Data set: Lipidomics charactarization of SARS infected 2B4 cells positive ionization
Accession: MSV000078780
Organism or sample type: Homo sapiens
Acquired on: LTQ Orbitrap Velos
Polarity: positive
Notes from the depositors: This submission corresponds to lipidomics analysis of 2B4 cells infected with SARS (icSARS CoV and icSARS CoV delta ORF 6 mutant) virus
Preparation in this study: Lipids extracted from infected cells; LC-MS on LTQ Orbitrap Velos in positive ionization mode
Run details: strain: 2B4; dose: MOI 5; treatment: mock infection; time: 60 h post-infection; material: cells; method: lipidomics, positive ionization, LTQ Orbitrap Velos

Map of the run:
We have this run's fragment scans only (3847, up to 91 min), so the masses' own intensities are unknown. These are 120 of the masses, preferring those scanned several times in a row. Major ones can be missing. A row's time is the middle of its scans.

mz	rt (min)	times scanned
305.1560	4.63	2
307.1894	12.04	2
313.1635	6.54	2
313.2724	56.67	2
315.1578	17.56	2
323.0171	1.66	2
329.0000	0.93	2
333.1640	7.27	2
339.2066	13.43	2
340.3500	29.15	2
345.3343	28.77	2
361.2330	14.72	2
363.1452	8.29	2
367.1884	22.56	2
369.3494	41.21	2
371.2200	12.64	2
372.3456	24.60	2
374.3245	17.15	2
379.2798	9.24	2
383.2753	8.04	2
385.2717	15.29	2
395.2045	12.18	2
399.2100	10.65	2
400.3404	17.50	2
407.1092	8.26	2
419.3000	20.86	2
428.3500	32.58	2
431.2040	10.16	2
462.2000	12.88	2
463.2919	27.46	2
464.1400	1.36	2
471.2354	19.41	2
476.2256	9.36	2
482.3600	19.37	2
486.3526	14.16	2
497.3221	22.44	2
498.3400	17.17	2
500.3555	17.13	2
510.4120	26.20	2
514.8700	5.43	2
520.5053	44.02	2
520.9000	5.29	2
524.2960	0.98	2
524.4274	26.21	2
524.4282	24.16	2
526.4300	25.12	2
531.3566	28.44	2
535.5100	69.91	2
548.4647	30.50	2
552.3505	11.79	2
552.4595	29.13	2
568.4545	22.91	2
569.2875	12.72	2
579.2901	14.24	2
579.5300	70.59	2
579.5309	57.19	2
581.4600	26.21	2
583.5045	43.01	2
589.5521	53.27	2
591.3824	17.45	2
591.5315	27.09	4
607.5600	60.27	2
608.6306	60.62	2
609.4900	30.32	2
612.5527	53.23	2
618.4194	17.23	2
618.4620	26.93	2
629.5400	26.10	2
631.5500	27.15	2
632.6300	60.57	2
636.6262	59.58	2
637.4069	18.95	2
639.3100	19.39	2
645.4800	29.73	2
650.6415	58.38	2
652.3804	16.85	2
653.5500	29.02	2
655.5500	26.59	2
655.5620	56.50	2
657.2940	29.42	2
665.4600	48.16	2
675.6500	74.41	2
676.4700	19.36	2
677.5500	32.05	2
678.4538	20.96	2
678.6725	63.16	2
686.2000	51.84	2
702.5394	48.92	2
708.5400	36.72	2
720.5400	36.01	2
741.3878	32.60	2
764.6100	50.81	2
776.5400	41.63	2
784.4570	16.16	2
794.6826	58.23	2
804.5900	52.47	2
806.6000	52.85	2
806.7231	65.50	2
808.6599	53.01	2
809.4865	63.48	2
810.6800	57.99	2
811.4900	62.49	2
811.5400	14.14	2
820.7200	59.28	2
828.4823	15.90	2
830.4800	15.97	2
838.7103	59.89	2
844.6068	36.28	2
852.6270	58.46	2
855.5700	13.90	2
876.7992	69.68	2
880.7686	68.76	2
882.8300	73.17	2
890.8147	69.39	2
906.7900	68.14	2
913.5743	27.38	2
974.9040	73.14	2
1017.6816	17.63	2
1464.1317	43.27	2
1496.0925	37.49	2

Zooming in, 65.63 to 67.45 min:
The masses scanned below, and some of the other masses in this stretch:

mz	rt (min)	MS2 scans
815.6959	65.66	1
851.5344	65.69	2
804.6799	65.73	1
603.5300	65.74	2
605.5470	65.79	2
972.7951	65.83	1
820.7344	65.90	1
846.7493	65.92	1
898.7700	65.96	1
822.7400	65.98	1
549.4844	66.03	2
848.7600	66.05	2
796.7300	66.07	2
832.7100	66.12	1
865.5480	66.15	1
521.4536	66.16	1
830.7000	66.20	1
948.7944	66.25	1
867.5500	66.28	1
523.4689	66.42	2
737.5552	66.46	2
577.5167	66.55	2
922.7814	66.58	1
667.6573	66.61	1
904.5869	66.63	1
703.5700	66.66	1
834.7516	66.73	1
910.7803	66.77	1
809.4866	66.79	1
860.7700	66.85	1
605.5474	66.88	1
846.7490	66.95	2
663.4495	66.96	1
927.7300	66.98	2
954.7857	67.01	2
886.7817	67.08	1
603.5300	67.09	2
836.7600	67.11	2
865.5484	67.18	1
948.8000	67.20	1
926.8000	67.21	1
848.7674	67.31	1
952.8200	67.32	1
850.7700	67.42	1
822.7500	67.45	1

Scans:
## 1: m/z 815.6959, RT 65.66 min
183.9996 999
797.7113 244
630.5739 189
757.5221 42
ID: A weak lead: SM 42:1;O2, C47H95N2O6P, [M+H]+.
Fragment ions:
- 183.9996 C3H7NO6P+

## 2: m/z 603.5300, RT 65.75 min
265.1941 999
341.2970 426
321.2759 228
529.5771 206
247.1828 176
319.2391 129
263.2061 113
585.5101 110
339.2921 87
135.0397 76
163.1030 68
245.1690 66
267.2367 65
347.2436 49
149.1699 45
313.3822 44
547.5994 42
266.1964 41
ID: Ion C39H71O4+, likely [M+H-H2O]+ of C39H72O5; structure open. Likely class: Glycerolipids. A better scan would help confirm this.
Fragment ions:
- 321.2759 C21H37O2+
- 319.2391 C24H31+
- 265.1941 C20H25+

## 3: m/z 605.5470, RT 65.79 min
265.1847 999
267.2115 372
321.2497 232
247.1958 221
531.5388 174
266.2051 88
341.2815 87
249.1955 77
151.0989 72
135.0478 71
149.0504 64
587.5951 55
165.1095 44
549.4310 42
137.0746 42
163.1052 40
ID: Tentative composition C39H73O4+. A better scan would help confirm this.

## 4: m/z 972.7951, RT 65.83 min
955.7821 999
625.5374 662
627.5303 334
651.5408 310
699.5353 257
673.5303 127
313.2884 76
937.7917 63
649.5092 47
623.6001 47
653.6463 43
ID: Composition C63H106NO6+; not identified further.

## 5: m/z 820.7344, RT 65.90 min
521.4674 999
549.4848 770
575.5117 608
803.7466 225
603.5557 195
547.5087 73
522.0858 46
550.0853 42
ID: Composition C51H98NO6+; not identified further. Likely class: Glycerolipids. A better scan would help confirm this.
Fragment ions:
- 549.4848 C35H65O4+
- 547.5087 C36H67O3+

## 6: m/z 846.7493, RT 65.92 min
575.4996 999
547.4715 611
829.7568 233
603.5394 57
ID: [M+NH4]+ of TG 50:3, C53H96O6 (rule-based lipid annotation).
Fragment ions:
- 575.4996 C37H67O4+
- 547.4715 C35H63O4+

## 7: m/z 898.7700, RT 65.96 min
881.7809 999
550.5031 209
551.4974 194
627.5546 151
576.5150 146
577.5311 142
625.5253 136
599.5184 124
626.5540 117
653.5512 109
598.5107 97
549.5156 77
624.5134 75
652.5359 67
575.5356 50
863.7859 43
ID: Tentative composition C57H102NO6+. What was isolated is the M+2 isotope of that ion.

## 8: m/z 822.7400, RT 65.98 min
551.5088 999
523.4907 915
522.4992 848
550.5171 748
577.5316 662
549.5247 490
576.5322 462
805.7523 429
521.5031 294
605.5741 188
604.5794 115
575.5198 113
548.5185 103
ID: Tentative composition C51H98NO6+. What was isolated is the M+2 isotope of that ion.

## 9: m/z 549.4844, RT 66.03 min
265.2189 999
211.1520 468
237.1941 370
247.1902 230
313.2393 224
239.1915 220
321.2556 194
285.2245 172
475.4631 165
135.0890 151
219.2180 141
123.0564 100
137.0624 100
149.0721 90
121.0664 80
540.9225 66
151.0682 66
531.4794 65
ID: Composition C35H65O4+; not identified further. A better scan would help confirm this.

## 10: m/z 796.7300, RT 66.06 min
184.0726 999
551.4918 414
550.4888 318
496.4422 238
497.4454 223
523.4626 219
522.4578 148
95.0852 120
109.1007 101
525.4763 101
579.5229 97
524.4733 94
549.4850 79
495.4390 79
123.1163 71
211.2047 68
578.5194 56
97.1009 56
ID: Small ions: 123.1163 C9H15+, 109.1007 C8H13+, 97.1009 C7H13+, 95.0852 C7H11+.

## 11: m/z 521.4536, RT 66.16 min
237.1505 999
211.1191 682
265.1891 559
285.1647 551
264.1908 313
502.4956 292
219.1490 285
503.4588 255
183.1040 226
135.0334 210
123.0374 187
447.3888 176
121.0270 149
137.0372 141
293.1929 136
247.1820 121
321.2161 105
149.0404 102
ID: Composition C33H61O4+; not identified further. A better scan would help confirm this.

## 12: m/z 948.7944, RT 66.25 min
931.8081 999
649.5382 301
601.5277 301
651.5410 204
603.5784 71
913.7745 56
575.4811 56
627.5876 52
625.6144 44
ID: Tentative composition C61H106NO6+. Much of the strong signal is not assigned to this ion.

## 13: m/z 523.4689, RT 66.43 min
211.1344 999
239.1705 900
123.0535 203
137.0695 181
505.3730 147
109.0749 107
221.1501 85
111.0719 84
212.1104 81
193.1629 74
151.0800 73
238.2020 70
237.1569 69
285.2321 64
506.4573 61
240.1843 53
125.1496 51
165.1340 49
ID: Composition C33H63O4+; not identified further. A better scan would help confirm this.

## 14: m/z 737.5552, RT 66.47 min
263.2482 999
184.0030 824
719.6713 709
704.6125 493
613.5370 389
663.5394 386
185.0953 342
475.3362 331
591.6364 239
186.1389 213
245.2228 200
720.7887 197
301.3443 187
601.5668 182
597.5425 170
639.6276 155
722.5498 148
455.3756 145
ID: Tentative composition C42H78N2O6P+. A better scan would help confirm this.

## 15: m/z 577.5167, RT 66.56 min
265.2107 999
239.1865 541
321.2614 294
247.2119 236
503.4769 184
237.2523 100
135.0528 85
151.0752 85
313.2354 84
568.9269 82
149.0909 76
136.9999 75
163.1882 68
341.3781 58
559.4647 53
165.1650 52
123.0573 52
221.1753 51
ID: Tentative composition C37H69O4+. A better scan would help confirm this.

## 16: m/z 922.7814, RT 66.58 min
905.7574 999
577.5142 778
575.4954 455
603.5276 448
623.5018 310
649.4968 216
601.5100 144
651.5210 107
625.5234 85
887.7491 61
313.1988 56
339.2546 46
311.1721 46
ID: triacylglycerol; TG 56:7; C59H100O6; [M+NH4]+.
Fragment ions:
- 905.7574 C59H101O6+ (NH3 lost)
- 887.7491 C59H99O5+ (H2O + NH3 lost)
- 651.5210 C42H69NO4+•
- 623.5018 C41H67O4+
- 577.5142 C37H69O4+
- 313.1988 C17H29O5+

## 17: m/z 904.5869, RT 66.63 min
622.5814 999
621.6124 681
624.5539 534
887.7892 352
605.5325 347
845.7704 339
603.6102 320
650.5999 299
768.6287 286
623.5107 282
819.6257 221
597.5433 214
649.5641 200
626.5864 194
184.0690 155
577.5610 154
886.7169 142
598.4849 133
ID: Tentative composition C47H87NO13P+.
Fragment ions:
- 768.6287 C45H86NO8+
- 649.5641 C41H78O3P+
- 626.5864 C42H76NO2+
- 624.5539 C38H74NO5+
- 623.5107 C38H72O4P+
- 621.6124 C41H81O3+
- 605.5325 C35H73O7+
- 597.5433 C37H73O5+

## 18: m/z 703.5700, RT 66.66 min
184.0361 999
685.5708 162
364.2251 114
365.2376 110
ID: Ranked ion formulas (unconfirmed): C39H80N2O6P+, score 0.29.

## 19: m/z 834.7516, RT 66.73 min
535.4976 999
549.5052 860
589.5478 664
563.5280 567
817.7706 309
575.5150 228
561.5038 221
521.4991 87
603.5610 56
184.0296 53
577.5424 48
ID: Composition C52H100NO6+; not identified further. A better scan would help confirm this.

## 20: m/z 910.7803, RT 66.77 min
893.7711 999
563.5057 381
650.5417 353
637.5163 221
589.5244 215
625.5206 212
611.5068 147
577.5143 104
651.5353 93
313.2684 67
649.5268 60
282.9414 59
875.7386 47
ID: Tentative composition C58H104NO6+.

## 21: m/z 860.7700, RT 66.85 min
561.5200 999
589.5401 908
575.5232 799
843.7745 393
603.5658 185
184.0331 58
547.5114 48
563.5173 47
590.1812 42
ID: Tentative composition C54H102NO6+. Likely class: Glycerolipids. A better scan would help confirm this.
Fragment ions:
- 603.5658 C40H75O3+
- 575.5232 C34H71O6+
- 561.5200 C37H69O3+

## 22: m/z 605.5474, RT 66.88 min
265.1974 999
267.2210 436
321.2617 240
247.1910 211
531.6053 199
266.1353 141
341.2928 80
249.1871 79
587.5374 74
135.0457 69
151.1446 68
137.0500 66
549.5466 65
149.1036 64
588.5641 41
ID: Composition C39H73O4+; not identified further. A better scan would help confirm this.

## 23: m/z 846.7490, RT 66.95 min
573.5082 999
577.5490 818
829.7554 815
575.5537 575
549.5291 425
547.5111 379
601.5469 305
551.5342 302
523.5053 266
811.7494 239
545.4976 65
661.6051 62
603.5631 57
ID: Tentative composition C53H100NO6+.

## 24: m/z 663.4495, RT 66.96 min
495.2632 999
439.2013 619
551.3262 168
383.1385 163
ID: Likely Tris(2,4-di-tert-butylphenyl)phosphate, CC(C)(C)c1ccc(OP(=O)(Oc2ccc(C(C)(C)C)cc2C(C)(C)C)Oc2ccc(C(C)(C)C)cc2C(C)(C)C)c(C(C)(C)C)c1 or a close isomer (C42H63O4P, [M+H]+). Likely class: Organic phosphoric acids and derivatives.
Ranked candidates for C42H63O4P [M+H]+:
- Tris(2,4-di-tert-butylphenyl)phosphate, CC(C)(C)c1ccc(OP(=O)(Oc2ccc(C(C)(C)C)cc2C(C)(C)C)Oc2ccc(C(C)(C)C)cc2C(C)(C)C)c(C(C)(C)C)c1, p=0.43
- tris(3,5-ditert-butylphenyl) phosphate, CC(C)(C)c1cc(OP(=O)(Oc2cc(C(C)(C)C)cc(C(C)(C)C)c2)Oc2cc(C(C)(C)C)cc(C(C)(C)C)c2)cc(C(C)(C)C)c1, p=0.03
- something else, p=0.54
Fragment ions:
- 551.3262 C34H48O4P+
- 495.2632 C30H40O4P+
- 439.2013 C26H32O4P+
- 383.1385 C22H24O4P+

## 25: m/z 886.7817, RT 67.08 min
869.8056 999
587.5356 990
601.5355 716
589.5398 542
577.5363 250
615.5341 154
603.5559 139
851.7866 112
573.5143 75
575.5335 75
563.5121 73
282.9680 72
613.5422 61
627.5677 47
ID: Tentative composition C56H104NO6+. A better scan would help confirm this.
Fragment ions:
- 627.5677 C42H75O3+
- 615.5341 C40H71O4+
- 601.5355 C36H73O6+
- 587.5356 C39H71O3+

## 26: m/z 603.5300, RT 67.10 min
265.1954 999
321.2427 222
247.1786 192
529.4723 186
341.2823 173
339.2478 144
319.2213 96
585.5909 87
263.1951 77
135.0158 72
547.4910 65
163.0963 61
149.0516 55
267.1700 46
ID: Composition C39H71O4+; not identified further. A better scan would help confirm this.

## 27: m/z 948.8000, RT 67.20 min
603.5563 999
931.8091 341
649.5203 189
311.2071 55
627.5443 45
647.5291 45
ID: Tentative composition C61H106NO6+.
Fragment ions:
- 627.5443 C45H71O+
- 603.5563 C39H73NO3+•

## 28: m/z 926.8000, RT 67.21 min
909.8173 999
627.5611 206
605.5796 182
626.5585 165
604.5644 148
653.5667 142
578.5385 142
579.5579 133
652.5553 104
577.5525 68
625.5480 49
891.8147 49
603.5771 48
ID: Tentative composition C59H106NO6+. What was isolated is the M+2 isotope of that ion.

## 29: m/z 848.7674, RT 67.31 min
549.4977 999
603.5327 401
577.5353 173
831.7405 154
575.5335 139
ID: Composition C53H102NO6+; not identified further.

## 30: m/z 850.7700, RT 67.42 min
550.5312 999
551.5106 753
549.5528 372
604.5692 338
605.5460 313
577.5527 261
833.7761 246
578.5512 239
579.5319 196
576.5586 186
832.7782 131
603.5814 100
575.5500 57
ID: Tentative composition C53H102NO6+. What was isolated is the M+2 isotope of that ion.

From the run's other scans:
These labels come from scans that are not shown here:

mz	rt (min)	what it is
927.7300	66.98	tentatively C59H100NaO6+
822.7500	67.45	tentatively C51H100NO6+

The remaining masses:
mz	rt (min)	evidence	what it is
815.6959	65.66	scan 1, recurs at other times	tentatively SM 42:1;O2, C47H95N2O6P [M+H]+ (perhaps background, or a peak's tail)
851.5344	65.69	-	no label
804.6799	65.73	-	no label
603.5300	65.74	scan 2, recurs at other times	probably C39H72O5 [M+H-H2O]+ (perhaps background, or a peak's tail)
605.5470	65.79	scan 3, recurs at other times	tentatively C39H73O4+ (perhaps background, or a peak's tail)
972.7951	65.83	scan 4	probably C63H106NO6+
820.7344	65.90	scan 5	probably C51H98NO6+
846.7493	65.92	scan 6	TG 50:3, C53H96O6 [M+NH4]+
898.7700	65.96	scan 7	perhaps an isotope peak of C57H102NO6+
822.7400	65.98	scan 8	perhaps an isotope peak of C51H98NO6+
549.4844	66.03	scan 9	probably C35H65O4+
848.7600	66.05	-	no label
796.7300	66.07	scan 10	no label
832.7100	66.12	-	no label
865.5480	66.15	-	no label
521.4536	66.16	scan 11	probably C33H61O4+
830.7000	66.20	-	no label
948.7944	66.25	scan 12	tentatively C61H106NO6+ (the spectrum may be mixed)
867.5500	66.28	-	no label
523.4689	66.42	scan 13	probably C33H63O4+
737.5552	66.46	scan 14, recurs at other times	tentatively C42H78N2O6P+ (perhaps background, or a peak's tail)
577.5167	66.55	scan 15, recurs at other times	tentatively C37H69O4+ (perhaps background, or a peak's tail)
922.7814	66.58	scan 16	TG 56:7, C59H100O6 [M+NH4]+
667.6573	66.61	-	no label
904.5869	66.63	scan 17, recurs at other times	tentatively C47H87NO13P+ (perhaps background, or a peak's tail)
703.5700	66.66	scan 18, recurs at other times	no label (perhaps background, or a peak's tail)
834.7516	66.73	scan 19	probably C52H100NO6+
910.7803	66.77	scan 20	tentatively C58H104NO6+
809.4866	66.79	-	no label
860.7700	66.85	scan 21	tentatively C54H102NO6+
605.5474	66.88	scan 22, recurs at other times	probably C39H73O4+ (perhaps background, or a peak's tail)
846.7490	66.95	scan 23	tentatively C53H100NO6+
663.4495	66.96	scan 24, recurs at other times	likely Tris(2,4-di-tert-butylphenyl)phosphate or an isomer, C42H63O4P [M+H]+, usually a lab contaminant (perhaps background, or a peak's tail)
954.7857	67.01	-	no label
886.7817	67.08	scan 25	tentatively C56H104NO6+
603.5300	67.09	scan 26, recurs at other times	probably C39H71O4+ (perhaps background, or a peak's tail)
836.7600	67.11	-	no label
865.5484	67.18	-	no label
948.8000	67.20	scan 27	tentatively C61H106NO6+
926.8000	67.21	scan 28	perhaps an isotope peak of C59H106NO6+
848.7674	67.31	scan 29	probably C53H102NO6+
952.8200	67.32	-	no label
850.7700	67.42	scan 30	perhaps an isotope peak of C53H102NO6+